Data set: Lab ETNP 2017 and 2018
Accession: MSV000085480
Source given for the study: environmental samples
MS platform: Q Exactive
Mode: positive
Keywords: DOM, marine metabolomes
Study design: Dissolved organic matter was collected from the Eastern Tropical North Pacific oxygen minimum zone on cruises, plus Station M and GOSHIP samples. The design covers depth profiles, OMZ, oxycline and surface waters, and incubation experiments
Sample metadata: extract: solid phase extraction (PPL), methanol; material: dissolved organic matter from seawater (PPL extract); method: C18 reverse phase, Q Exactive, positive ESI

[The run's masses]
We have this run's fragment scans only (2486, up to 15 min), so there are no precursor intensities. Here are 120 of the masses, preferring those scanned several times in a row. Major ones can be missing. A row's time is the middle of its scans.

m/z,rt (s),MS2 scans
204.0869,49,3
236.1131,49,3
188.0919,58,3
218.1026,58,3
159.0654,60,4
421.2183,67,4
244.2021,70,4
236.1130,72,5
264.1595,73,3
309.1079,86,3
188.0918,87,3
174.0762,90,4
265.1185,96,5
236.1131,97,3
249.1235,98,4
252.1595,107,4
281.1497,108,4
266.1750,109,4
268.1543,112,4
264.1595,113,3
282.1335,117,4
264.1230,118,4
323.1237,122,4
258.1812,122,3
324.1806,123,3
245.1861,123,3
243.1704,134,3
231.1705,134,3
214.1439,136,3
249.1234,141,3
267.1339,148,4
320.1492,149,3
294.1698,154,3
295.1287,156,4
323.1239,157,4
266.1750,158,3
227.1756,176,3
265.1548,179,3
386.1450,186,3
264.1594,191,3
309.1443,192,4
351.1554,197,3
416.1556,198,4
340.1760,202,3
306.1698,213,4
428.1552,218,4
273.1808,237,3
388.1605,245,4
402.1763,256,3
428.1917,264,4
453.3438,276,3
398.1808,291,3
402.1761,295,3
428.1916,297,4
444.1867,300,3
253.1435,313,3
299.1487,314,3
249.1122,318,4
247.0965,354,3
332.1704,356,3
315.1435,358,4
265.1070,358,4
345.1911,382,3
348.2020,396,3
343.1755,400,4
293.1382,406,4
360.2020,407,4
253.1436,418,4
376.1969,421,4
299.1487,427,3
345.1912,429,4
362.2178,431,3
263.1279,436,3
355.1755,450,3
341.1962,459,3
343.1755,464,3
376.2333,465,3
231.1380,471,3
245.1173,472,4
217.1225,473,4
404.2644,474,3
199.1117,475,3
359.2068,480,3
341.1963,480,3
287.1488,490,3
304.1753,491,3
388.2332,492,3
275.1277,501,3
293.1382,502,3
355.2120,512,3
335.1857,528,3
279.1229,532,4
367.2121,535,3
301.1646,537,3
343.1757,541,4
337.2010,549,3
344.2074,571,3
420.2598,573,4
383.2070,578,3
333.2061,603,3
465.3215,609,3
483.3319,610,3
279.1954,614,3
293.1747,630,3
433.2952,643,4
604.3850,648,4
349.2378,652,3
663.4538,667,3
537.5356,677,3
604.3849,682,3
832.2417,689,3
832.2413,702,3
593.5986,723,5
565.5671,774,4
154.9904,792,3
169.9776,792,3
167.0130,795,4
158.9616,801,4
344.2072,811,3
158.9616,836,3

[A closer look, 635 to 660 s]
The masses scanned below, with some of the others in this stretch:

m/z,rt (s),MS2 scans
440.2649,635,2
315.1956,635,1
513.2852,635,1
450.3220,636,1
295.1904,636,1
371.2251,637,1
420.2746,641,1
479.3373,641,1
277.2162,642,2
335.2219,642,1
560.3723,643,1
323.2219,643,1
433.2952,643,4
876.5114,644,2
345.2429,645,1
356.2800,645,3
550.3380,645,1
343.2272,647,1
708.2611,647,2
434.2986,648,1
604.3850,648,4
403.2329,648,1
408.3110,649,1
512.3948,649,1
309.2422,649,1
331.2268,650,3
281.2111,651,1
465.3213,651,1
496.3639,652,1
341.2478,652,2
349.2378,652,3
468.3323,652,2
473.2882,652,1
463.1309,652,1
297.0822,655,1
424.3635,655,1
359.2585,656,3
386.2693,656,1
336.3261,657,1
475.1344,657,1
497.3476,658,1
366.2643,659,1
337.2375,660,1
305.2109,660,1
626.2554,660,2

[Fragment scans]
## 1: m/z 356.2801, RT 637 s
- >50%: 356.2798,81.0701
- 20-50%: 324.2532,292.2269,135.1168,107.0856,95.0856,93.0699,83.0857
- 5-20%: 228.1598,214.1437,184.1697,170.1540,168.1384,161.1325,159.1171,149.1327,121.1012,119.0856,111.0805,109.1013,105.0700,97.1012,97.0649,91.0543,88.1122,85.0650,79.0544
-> Ion formula C20H38NO4+; adduct and structure open.
Peaks: 356.2798 C20H38NO4+ precursor; 324.2532 C19H34NO3+ (loss of CH4O); 292.2269 C18H30NO2+; 228.1598 C12H22NO3+ (loss of C8H16O); 214.1437 C11H20NO3+ (loss of C9H18O); 184.1697 C11H22NO+ (loss of C9H16O3); 170.1540 C10H20NO+ (loss of C10H18O3); 168.1384 C10H18NO+ (loss of C10H20O3); 161.1325 C12H17+; 159.1171 C12H15+; 149.1327 C11H17+; 135.1168 C10H15+; 121.1012 C9H13+; 119.0856 C9H11+; 111.0805 C7H11O+; 109.1013 C8H13+; 107.0856 C8H11+; 105.0700 C8H9+; 97.1012 C7H13+; 97.0649 C6H9O+; 95.0856 C7H11+; 93.0699 C7H9+; 91.0543 C7H7+; 88.1122 C5H14N+; 85.0650 C5H9O+; 83.0857 C6H11+; 81.0701 C6H9+; 79.0544 C6H7+

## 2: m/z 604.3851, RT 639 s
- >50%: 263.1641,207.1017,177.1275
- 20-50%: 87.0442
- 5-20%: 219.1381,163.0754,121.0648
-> Likely Cc1cc(CCC(=O)OCCOCCOCCOC(=O)CCc2cc(C)c(O)c(C(C)(C)C)c2)cc(C(C)(C)C)c1O (C34H50O8, [M+NH4]+). Likely class: Benzene and substituted derivatives.
Peaks: 263.1641 C16H23O3+ (*CCOC(=O)CCc1cc(C)c(O)c(C(C)(C)C)c1); 219.1381 C14H19O2+ (*C(=O)CCc1cc(C)c(O)c(C(C)(C)C)c1); 207.1017 C12H15O3+; 177.1275 C12H17O+ (*Cc1cc(C)c(O)c(C(C)(C)C)c1); 163.0754 C10H11O2+; 121.0648 C8H9O+; 87.0442 C4H7O2+
Possible structures for C34H50O8 [M+NH4]+ (probability): Cc1cc(CCC(=O)OCCOCCOCCOC(=O)CCc2cc(C)c(O)c(C(C)(C)C)c2)cc(C(C)(C)C)c1O (0.85); none of these (0.15)

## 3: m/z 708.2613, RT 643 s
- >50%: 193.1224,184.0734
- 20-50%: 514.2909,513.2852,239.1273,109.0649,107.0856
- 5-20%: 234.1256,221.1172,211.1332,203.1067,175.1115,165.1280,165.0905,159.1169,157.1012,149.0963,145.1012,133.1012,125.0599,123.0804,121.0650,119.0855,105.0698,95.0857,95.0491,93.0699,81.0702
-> By mass alone: 165.1280 C11H17O+, 159.1169 C12H15+, 157.1012 C12H13+, 149.0963 C10H13O+, 133.1012 C10H13+, 125.0599 C7H9O2+, 123.0804 C8H11O+, 121.0650 C8H9O+, 119.0855 C9H11+, 109.0649 C7H9O+, 107.0856 C8H11+, 105.0698 C8H9+, 95.0857 C7H11+, 95.0491 C6H7O+, 93.0699 C7H9+, 81.0702 C6H9+. Ranked ion formulas (unconfirmed): C32H42N3O15+, score 0.27.

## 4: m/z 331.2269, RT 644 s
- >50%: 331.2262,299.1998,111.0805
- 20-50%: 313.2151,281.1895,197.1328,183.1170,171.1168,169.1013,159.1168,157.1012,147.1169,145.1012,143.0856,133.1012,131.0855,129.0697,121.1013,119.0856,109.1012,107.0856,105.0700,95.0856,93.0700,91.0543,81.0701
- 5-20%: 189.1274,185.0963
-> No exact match. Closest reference: a known compound, CC(=O)OCC(=CC(=O)O)CCC1=C(C)CC(=O)C2C(C)(C)CCCC12C ([M+H]+ 377.2323), shifted by -46.0055 (-CH2O2). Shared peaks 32, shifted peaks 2. Ion C21H31O3+, neutral C21H30O3. Treat the relationship as a lead only.
Peaks: 331.2262 C21H31O3+ precursor; 299.1998 C20H27O2+ (loss of CH4O); 183.1170 C14H15+ (loss of C7H16O3); 171.1168 C13H15+ (loss of C8H16O3); 169.1013 C13H13+ (loss of C8H18O3); 159.1168 C12H15+ (loss of C9H16O3); 157.1012 C12H13+ (loss of C9H18O3); 147.1169 C11H15+ (loss of C10H16O3); 143.0856 C11H11+ (loss of C10H20O3); 133.1012 C10H13+ (loss of C11H18O3); 131.0855 C10H11+; 129.0697 C10H9+; 121.1013 C9H13+; 119.0856 C9H11+; 109.1012 C8H13+; 107.0856 C8H11+; 105.0700 C8H9+; 95.0856 C7H11+; 93.0700 C7H9+; 91.0543 C7H7+; 81.0701 C6H9+

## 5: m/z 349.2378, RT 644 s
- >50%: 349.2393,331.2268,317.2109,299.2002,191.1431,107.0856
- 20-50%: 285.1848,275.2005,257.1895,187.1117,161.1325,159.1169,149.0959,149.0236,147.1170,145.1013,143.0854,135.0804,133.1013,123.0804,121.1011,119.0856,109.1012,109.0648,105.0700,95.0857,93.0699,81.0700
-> Ion formula C21H33O4+; adduct and structure open.
Peaks: 349.2393 C21H33O4+ precursor; 331.2268 C21H31O3+ (loss of H2O); 317.2109 C20H29O3+ (loss of CH4O); 299.2002 C20H27O2+; 285.1848 C19H25O2+; 275.2005 C18H27O2+ (loss of C3H6O2); 257.1895 C18H25O+ (loss of C3H8O3); 191.1431 C13H19O+ (loss of C8H14O3); 187.1117 C13H15O+ (loss of C8H18O3); 161.1325 C12H17+ (loss of C9H16O4); 159.1169 C12H15+ (loss of C9H18O4); 149.0959 C10H13O+; 149.0236 C8H5O3+; 147.1170 C11H15+; 143.0854 C11H11+; 135.0804 C9H11O+; 133.1013 C10H13+; 123.0804 C8H11O+; 121.1011 C9H13+; 119.0856 C9H11+; 109.1012 C8H13+; 109.0648 C7H9O+; 107.0856 C8H11+; 105.0700 C8H9+; 95.0857 C7H11+; 93.0699 C7H9+; 81.0700 C6H9+

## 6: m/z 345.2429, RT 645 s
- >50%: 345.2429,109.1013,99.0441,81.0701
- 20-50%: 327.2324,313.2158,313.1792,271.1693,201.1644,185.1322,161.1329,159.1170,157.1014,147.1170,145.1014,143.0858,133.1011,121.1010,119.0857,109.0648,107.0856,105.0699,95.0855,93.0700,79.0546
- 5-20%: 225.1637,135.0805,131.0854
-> Ion formula C22H33O3+; adduct and structure open.
Peaks: 345.2429 C22H33O3+ precursor; 327.2324 C22H31O2+ (loss of H2O); 313.2158 C21H29O2+ (loss of CH4O); 271.1693 C18H23O2+ (loss of C4H10O); 225.1637 C17H21+ (loss of C5H12O3); 201.1644 C15H21+ (loss of C7H12O3); 185.1322 C14H17+ (loss of C8H16O3); 161.1329 C12H17+ (loss of C10H16O3); 159.1170 C12H15+ (loss of C10H18O3); 157.1014 C12H13+ (loss of C10H20O3); 147.1170 C11H15+ (loss of C11H18O3); 143.0858 C11H11+; 135.0805 C9H11O+; 133.1011 C10H13+; 131.0854 C10H11+; 121.1010 C9H13+; 119.0857 C9H11+; 109.1013 C8H13+; 109.0648 C7H9O+; 107.0856 C8H11+; 105.0699 C8H9+; 99.0441 C5H7O2+; 95.0855 C7H11+; 93.0700 C7H9+; 81.0701 C6H9+; 79.0546 C6H7+

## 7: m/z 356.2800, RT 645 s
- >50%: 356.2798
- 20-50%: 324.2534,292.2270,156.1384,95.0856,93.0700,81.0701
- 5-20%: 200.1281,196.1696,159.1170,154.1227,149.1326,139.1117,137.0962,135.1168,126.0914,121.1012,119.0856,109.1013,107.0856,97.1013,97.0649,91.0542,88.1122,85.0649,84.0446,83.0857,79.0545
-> Ion formula C20H38NO4+; adduct and structure open.
Peaks: 356.2798 C20H38NO4+ precursor; 324.2534 C19H34NO3+ (loss of CH4O); 292.2270 C18H30NO2+; 200.1281 C10H18NO3+ (loss of C10H20O); 196.1696 C12H22NO+ (loss of C8H16O3); 159.1170 C12H15+; 156.1384 C9H18NO+; 154.1227 C9H16NO+; 149.1326 C11H17+; 139.1117 C9H15O+; 137.0962 C9H13O+; 135.1168 C10H15+; 126.0914 C7H12NO+; 121.1012 C9H13+; 119.0856 C9H11+; 109.1013 C8H13+; 107.0856 C8H11+; 97.1013 C7H13+; 97.0649 C6H9O+; 95.0856 C7H11+; 93.0700 C7H9+; 91.0542 C7H7+; 88.1122 C5H14N+; 85.0649 C5H9O+; 84.0446 C4H6NO+; 83.0857 C6H11+; 81.0701 C6H9+; 79.0545 C6H7+

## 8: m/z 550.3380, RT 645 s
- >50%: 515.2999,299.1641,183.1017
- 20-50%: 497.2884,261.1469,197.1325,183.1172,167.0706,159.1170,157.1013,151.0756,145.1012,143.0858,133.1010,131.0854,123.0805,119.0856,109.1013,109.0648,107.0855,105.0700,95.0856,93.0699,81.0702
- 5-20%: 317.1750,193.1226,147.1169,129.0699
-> C30H48NO8+; most likely C30H44O8 as [M+NH4]+. No structure assigned.
Peaks: 515.2999 C30H43O7+ (loss of H2O + NH3); 497.2884 C30H41O6+ (loss of 2 H2O + NH3); 317.1750 C19H25O4+; 299.1641 C19H23O3+; 197.1325 C15H17+; 193.1226 C12H17O2+; 183.1172 C14H15+; 183.1017 C10H15O3+; 167.0706 C9H11O3+; 159.1170 C12H15+; 157.1013 C12H13+; 151.0756 C9H11O2+; 147.1169 C11H15+; 143.0858 C11H11+; 133.1010 C10H13+; 131.0854 C10H11+; 129.0699 C10H9+; 123.0805 C8H11O+; 119.0856 C9H11+; 109.1013 C8H13+; 109.0648 C7H9O+; 107.0855 C8H11+; 105.0700 C8H9+; 95.0856 C7H11+; 93.0699 C7H9+; 81.0702 C6H9+

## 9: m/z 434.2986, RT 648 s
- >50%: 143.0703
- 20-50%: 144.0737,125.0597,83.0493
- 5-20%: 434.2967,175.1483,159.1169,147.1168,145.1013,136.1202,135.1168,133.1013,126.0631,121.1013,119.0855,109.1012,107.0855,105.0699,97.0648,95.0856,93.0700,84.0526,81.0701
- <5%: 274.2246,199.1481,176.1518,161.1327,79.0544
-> Ion formula C26H41O5+; adduct and structure open. What was isolated is the M+1 isotope of that ion.

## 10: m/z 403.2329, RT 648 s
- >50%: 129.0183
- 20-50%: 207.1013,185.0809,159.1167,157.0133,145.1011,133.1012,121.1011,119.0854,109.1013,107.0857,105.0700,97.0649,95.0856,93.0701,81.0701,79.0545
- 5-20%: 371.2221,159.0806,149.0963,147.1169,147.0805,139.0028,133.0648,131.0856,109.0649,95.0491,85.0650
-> Ion formula probably C20H35O8+.
Peaks: 207.1013 C12H15O3+; 185.0809 C9H13O4+; 159.1167 C12H15+; 159.0806 C11H11O+; 157.0133 C6H5O5+; 149.0963 C10H13O+; 147.1169 C11H15+; 147.0805 C10H11O+; 133.1012 C10H13+; 133.0648 C9H9O+; 131.0856 C10H11+; 129.0183 C5H5O4+; 121.1011 C9H13+; 119.0854 C9H11+; 109.1013 C8H13+; 109.0649 C7H9O+; 107.0857 C8H11+; 105.0700 C8H9+; 97.0649 C6H9O+; 95.0856 C7H11+; 95.0491 C6H7O+; 93.0701 C7H9+; 85.0650 C5H9O+; 81.0701 C6H9+; 79.0545 C6H7+

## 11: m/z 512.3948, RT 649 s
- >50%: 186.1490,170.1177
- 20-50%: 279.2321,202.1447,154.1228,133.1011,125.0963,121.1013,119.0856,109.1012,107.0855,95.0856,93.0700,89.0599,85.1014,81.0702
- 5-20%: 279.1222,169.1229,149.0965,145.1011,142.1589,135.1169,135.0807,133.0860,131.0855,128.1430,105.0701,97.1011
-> C29H54NO6+; most likely C29H53NO6 as [M+H]+. No structure assigned.
Peaks: 279.2321 C18H31O2+; 279.1222 C15H19O5+; 202.1447 C10H20NO3+; 186.1490 C10H20NO2+; 170.1177 C9H16NO2+; 169.1229 C10H17O2+; 154.1228 C9H16NO+; 149.0965 C10H13O+; 142.1589 C9H20N+; 135.1169 C10H15+; 135.0807 C9H11O+; 133.1011 C10H13+; 131.0855 C10H11+; 128.1430 C8H18N+; 125.0963 C8H13O+; 121.1013 C9H13+; 119.0856 C9H11+; 109.1012 C8H13+; 107.0855 C8H11+; 105.0701 C8H9+; 97.1011 C7H13+; 95.0856 C7H11+; 93.0700 C7H9+; 85.1014 C6H13+; 81.0702 C6H9+

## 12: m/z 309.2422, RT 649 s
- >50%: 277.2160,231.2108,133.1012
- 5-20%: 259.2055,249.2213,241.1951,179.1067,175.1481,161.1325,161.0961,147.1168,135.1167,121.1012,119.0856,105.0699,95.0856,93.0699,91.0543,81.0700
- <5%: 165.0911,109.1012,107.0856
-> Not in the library, but it fragments like Methyl jasmonate (CCC=CCC1C(=O)CCC1CC(=O)OC) offset by +84.0939 = +C6H12. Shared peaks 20, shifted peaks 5. Ion C19H33O3+, neutral C19H32O3. The link is tentative.
Peaks: 277.2160 C18H29O2+ (loss of CH4O); 259.2055 C18H27O+; 249.2213 C17H29O+ (loss of C2H4O2); 231.2108 C17H27+ (loss of C2H6O3); 175.1481 C13H19+ (loss of C6H14O3); 165.0911 C10H13O2+ (loss of C9H20O); 161.1325 C12H17+ (loss of C7H16O3); 147.1168 C11H15+ (loss of C8H18O3); 133.1012 C10H13+ (loss of C9H20O3); 121.1012 C9H13+ (loss of C10H20O3); 119.0856 C9H11+ (loss of C10H22O3); 109.1012 C8H13+; 107.0856 C8H11+; 105.0699 C8H9+; 95.0856 C7H11+; 93.0699 C7H9+; 91.0543 C7H7+; 81.0700 C6H9+

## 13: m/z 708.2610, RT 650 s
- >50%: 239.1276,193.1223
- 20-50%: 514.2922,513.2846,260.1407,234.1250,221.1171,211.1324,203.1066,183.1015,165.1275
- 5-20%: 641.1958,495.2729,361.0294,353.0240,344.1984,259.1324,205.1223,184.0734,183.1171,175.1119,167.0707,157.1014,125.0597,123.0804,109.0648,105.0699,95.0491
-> By mass alone: 167.0707 C9H11O3+, 165.1275 C11H17O+, 157.1014 C12H13+, 125.0597 C7H9O2+, 123.0804 C8H11O+, 109.0648 C7H9O+, 105.0699 C8H9+, 95.0491 C6H7O+. Ranked ion formulas (unconfirmed): C32H42N3O15+, score 0.23.

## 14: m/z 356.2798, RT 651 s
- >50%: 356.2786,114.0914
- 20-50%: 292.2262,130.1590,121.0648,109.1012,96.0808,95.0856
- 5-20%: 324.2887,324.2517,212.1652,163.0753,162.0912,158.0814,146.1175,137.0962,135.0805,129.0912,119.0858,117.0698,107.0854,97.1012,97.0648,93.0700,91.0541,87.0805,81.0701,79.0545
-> Ion formula C20H38NO4+; adduct and structure open.
Peaks: 356.2786 C20H38NO4+ precursor; 292.2262 C18H30NO2+; 212.1652 C12H22NO2+ (loss of C8H16O2); 163.0753 C10H11O2+; 162.0912 C10H12NO+; 158.0814 C7H12NO3+ (loss of C13H26O); 146.1175 C7H16NO2+; 137.0962 C9H13O+; 135.0805 C9H11O+; 130.1590 C8H20N+; 129.0912 C7H13O2+; 121.0648 C8H9O+; 119.0858 C9H11+; 117.0698 C9H9+; 114.0914 C6H12NO+; 109.1012 C8H13+; 107.0854 C8H11+; 97.1012 C7H13+; 97.0648 C6H9O+; 96.0808 C6H10N+; 95.0856 C7H11+; 93.0700 C7H9+; 91.0541 C7H7+; 87.0805 C5H11O+; 81.0701 C6H9+; 79.0545 C6H7+

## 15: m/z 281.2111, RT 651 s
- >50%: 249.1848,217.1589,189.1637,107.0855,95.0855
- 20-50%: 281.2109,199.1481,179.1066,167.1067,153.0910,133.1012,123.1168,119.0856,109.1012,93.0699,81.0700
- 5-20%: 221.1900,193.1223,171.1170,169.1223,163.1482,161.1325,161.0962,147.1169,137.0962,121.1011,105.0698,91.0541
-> Ion formula C17H29O3+; adduct and structure open.
Peaks: 281.2109 C17H29O3+ precursor; 249.1848 C16H25O2+ (loss of CH4O); 221.1900 C15H25O+ (loss of C2H4O2); 217.1589 C15H21O+; 199.1481 C15H19+; 193.1223 C12H17O2+ (loss of C5H12O); 189.1637 C14H21+ (loss of C3H8O3); 179.1066 C11H15O2+ (loss of C6H14O); 169.1223 C10H17O2+ (loss of C7H12O); 167.1067 C10H15O2+ (loss of C7H14O); 163.1482 C12H19+ (loss of C5H10O3); 161.1325 C12H17+ (loss of C5H12O3); 153.0910 C9H13O2+ (loss of C8H16O); 147.1169 C11H15+ (loss of C6H14O3); 137.0962 C9H13O+ (loss of C8H16O2); 133.1012 C10H13+ (loss of C7H16O3); 123.1168 C9H15+ (loss of C8H14O3); 121.1011 C9H13+ (loss of C8H16O3); 119.0856 C9H11+ (loss of C8H18O3); 109.1012 C8H13+ (loss of C9H16O3); 107.0855 C8H11+ (loss of C9H18O3); 105.0698 C8H9+ (loss of C9H20O3); 95.0855 C7H11+ (loss of C10H18O3); 93.0699 C7H9+ (loss of C10H20O3); 91.0541 C7H7+ (loss of C10H22O3); 81.0700 C6H9+

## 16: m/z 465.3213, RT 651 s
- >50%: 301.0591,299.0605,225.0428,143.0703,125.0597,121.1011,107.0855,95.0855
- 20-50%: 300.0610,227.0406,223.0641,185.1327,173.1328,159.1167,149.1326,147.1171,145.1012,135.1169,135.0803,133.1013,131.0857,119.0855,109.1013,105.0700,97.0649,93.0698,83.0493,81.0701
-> Ion formula C27H45O6+; adduct and structure open.
Peaks: 185.1327 C14H17+; 173.1328 C13H17+; 159.1167 C12H15+; 149.1326 C11H17+; 147.1171 C11H15+; 143.0703 C7H11O3+; 135.1169 C10H15+; 135.0803 C9H11O+; 133.1013 C10H13+; 131.0857 C10H11+; 125.0597 C7H9O2+; 121.1011 C9H13+; 119.0855 C9H11+; 109.1013 C8H13+; 107.0855 C8H11+; 105.0700 C8H9+; 97.0649 C6H9O+; 95.0855 C7H11+; 93.0698 C7H9+; 83.0493 C5H7O+; 81.0701 C6H9+

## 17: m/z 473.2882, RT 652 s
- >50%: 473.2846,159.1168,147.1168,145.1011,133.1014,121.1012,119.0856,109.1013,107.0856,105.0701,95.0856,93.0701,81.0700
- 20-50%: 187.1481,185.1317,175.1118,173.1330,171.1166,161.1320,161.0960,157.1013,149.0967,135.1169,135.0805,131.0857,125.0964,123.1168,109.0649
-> By mass alone: 173.1330 C13H17+, 171.1166 C13H15+, 161.1320 C12H17+, 159.1168 C12H15+, 157.1013 C12H13+, 149.0967 C10H13O+, 147.1168 C11H15+, 135.1169 C10H15+, 135.0805 C9H11O+, 133.1014 C10H13+, 131.0857 C10H11+, 125.0964 C8H13O+, 123.1168 C9H15+, 121.1012 C9H13+, 119.0856 C9H11+, 109.1013 C8H13+, 109.0649 C7H9O+, 107.0856 C8H11+, 105.0701 C8H9+, 95.0856 C7H11+, 93.0701 C7H9+, 81.0700 C6H9+. Ranked ion formulas (unconfirmed): C26H42NaO6+, score 0.17.

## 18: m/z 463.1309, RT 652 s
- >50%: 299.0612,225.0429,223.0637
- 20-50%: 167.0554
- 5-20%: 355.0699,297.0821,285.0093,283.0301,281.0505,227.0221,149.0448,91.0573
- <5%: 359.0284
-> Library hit: C1c2c(cccc2S(=O)(=O)N2C(C)CN(c3ccc(OC(F)(F)F)cc3)CC2C)CC1C(=O)O; C23H25F3N2O5S; [M+H-2H2O]+.
Peaks: 359.0284 C17H9F2N2O3S+ (loss of C6H13F); 299.0612 C16H13NO3S+•; 297.0821 C20H10FN2+; 283.0301 C15H9NO3S+•; 281.0505 C16H11NO2S+•; 91.0573 C4H11S+

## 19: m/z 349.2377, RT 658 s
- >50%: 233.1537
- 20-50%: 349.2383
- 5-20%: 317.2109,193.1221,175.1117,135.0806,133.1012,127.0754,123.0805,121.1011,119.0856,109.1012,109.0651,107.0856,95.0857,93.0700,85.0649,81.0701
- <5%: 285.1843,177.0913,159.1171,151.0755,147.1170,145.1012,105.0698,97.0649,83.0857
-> C21H33O4+; most likely C21H32O4 as [M+H]+. No structure assigned.
Peaks: 349.2383 C21H33O4+ precursor; 317.2109 C20H29O3+ (loss of CH4O); 285.1843 C19H25O2+; 233.1537 C15H21O2+ (loss of C6H12O2); 193.1221 C12H17O2+ (loss of C9H16O2); 177.0913 C11H13O2+ (loss of C10H20O2); 175.1117 C12H15O+ (loss of C9H18O3); 159.1171 C12H15+ (loss of C9H18O4); 151.0755 C9H11O2+ (loss of C12H22O2); 147.1170 C11H15+; 135.0806 C9H11O+; 133.1012 C10H13+; 127.0754 C7H11O2+; 123.0805 C8H11O+; 121.1011 C9H13+; 119.0856 C9H11+; 109.1012 C8H13+; 109.0651 C7H9O+; 107.0856 C8H11+; 105.0698 C8H9+; 97.0649 C6H9O+; 95.0857 C7H11+; 93.0700 C7H9+; 85.0649 C5H9O+; 83.0857 C6H11+; 81.0701 C6H9+

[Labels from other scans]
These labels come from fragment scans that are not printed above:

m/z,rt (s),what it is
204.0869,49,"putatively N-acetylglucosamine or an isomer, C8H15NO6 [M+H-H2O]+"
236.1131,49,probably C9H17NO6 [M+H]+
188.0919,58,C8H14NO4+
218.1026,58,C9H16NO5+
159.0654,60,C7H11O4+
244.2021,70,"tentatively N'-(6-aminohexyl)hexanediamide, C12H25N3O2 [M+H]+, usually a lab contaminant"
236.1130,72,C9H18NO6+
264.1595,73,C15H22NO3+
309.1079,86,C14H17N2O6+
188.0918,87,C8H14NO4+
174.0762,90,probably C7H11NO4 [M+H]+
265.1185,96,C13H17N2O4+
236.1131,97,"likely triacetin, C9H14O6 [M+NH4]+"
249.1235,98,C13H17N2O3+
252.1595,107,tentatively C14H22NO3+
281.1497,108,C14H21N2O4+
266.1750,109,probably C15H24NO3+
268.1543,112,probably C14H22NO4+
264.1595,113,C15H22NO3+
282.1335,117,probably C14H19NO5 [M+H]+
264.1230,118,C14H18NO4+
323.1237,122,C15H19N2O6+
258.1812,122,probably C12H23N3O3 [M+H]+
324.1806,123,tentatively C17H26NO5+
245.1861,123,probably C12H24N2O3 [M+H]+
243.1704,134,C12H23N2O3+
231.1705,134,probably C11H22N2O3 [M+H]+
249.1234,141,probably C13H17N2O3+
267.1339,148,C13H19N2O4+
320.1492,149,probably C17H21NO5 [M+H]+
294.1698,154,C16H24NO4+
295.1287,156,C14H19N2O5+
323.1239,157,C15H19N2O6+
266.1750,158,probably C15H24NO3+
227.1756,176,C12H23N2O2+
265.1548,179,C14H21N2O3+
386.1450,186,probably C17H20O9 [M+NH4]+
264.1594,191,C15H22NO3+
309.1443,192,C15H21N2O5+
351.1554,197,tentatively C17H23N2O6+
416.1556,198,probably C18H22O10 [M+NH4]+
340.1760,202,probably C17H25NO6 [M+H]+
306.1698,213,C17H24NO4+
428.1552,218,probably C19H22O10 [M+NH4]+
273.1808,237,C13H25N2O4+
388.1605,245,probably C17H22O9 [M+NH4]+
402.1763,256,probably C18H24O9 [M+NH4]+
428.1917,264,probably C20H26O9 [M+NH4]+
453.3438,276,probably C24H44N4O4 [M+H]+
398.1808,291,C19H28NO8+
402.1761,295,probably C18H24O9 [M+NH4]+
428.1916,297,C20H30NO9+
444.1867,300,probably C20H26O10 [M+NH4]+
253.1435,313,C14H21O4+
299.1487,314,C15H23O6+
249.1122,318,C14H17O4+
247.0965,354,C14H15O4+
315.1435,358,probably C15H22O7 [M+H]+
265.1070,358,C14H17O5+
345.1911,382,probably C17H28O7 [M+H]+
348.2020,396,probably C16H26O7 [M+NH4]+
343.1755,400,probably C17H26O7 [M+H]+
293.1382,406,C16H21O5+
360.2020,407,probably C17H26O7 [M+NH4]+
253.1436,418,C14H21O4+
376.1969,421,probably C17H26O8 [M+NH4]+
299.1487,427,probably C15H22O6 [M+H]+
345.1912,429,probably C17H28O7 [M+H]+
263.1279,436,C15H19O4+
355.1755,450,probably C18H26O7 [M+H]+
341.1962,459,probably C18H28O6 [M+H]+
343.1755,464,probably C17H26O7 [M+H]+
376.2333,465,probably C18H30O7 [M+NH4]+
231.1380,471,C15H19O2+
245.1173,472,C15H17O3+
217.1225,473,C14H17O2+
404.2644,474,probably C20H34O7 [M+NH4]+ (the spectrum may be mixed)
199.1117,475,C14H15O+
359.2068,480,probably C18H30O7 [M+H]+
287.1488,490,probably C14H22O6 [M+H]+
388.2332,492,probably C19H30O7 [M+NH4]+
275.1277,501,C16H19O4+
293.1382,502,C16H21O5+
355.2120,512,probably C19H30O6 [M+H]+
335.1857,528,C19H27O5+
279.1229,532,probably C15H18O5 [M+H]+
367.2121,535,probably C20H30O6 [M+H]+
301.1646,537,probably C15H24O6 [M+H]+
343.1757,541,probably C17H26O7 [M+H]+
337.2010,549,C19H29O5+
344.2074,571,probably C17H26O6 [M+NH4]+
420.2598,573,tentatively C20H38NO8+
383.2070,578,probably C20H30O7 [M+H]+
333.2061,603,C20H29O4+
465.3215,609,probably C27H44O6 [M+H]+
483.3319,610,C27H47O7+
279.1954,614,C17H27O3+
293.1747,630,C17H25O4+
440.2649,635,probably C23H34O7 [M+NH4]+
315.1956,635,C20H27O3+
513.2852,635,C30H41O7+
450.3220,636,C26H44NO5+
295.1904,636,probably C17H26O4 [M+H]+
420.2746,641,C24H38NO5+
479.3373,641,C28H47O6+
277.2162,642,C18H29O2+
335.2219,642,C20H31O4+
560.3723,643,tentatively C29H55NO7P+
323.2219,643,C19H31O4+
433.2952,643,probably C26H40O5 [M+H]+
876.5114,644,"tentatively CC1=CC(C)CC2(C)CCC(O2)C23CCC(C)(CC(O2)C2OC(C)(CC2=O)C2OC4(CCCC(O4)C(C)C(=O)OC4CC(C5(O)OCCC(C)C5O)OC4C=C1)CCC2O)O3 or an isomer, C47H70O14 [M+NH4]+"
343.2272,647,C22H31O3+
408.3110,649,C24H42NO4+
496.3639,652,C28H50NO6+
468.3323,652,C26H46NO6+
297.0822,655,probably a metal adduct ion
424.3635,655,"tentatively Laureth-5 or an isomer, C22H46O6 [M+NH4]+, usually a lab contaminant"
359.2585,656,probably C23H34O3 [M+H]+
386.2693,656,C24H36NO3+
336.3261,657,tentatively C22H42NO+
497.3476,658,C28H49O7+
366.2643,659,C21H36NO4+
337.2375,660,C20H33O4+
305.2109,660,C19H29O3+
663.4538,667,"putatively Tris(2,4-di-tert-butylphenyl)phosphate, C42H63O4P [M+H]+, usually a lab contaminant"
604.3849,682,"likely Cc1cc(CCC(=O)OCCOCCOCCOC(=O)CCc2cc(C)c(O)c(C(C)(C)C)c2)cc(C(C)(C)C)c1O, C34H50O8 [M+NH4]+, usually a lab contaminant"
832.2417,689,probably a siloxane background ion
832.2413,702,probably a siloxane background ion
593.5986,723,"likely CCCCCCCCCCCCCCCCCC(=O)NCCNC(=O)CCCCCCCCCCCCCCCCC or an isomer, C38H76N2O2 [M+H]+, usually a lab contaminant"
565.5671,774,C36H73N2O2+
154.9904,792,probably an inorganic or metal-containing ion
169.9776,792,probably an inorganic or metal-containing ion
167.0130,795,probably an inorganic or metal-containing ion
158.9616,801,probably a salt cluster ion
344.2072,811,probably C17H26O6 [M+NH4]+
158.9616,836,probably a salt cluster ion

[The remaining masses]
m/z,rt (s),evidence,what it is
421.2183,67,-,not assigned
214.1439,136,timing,probably [M+H-NH3]+ of the molecule that gives 231.1705 (C11H22N2O3)
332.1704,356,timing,probably [M+NH4]+ of the molecule that gives 315.1435 (C15H22O7)
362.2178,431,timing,probably [M+NH4]+ of the molecule that gives 345.1912 (C17H28O7)
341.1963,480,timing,probably [M+H-H2O]+ of the molecule that gives 359.2068 (C18H30O7)
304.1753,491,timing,probably [M+NH4]+ of the molecule that gives 287.1488 (C14H22O6)
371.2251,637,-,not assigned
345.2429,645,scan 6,C22H33O3+
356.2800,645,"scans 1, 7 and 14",C20H38NO4+
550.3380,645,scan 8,probably C30H44O8 [M+NH4]+
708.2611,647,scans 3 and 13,not assigned
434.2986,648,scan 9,perhaps an isotope peak of C26H41O5+
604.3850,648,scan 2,"likely Cc1cc(CCC(=O)OCCOCCOCCOC(=O)CCc2cc(C)c(O)c(C(C)(C)C)c2)cc(C(C)(C)C)c1O, C34H50O8 [M+NH4]+, usually a lab contaminant"
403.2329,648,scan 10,tentatively C20H35O8+
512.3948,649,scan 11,probably C29H53NO6 [M+H]+
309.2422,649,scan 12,C19H33O3+
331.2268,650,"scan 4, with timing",probably [M+H-H2O]+ of the molecule that gives 349.2378 (C21H32O4)
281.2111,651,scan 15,C17H29O3+
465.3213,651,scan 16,C27H45O6+
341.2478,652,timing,probably [M+H-H2O]+ of the molecule that gives 359.2585 (C23H34O3)
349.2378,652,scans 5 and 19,probably C21H32O4 [M+H]+
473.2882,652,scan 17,not assigned
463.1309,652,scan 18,"putatively CC1CN(c2ccc(OC(F)(F)F)cc2)CC(C)N1S(=O)(=O)c1cccc2c1CC(C(=O)O)C2, C23H25F3N2O5S [M+H-2H2O]+"
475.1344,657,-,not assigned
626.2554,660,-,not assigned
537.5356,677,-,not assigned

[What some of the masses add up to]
- At 134 s, 2 masses probably come from one molecule, C11H22N2O3: 231.1705 [M+H]+ and 214.1439 [M+H-NH3]+.
- At 358 s, 2 masses probably come from one molecule, C15H22O7: 315.1435 [M+H]+ and 332.1704 [M+NH4]+.
- At 429 s, 2 masses probably come from one molecule, C17H28O7: 345.1912 [M+H]+ and 362.2178 [M+NH4]+.
- At 480 s, 2 masses probably come from one molecule, C18H30O7: 359.2068 [M+H]+ and 341.1963 [M+H-H2O]+.
- At 490 s, 2 masses probably come from one molecule, C14H22O6: 287.1488 [M+H]+ and 304.1753 [M+NH4]+.
- At 652 s, 2 masses probably come from one molecule, C21H32O4: 349.2378 [M+H]+ and 331.2268 [M+H-H2O]+.
- At 656 s, 2 masses probably come from one molecule, C23H34O3: 359.2585 [M+H]+ and 341.2478 [M+H-H2O]+.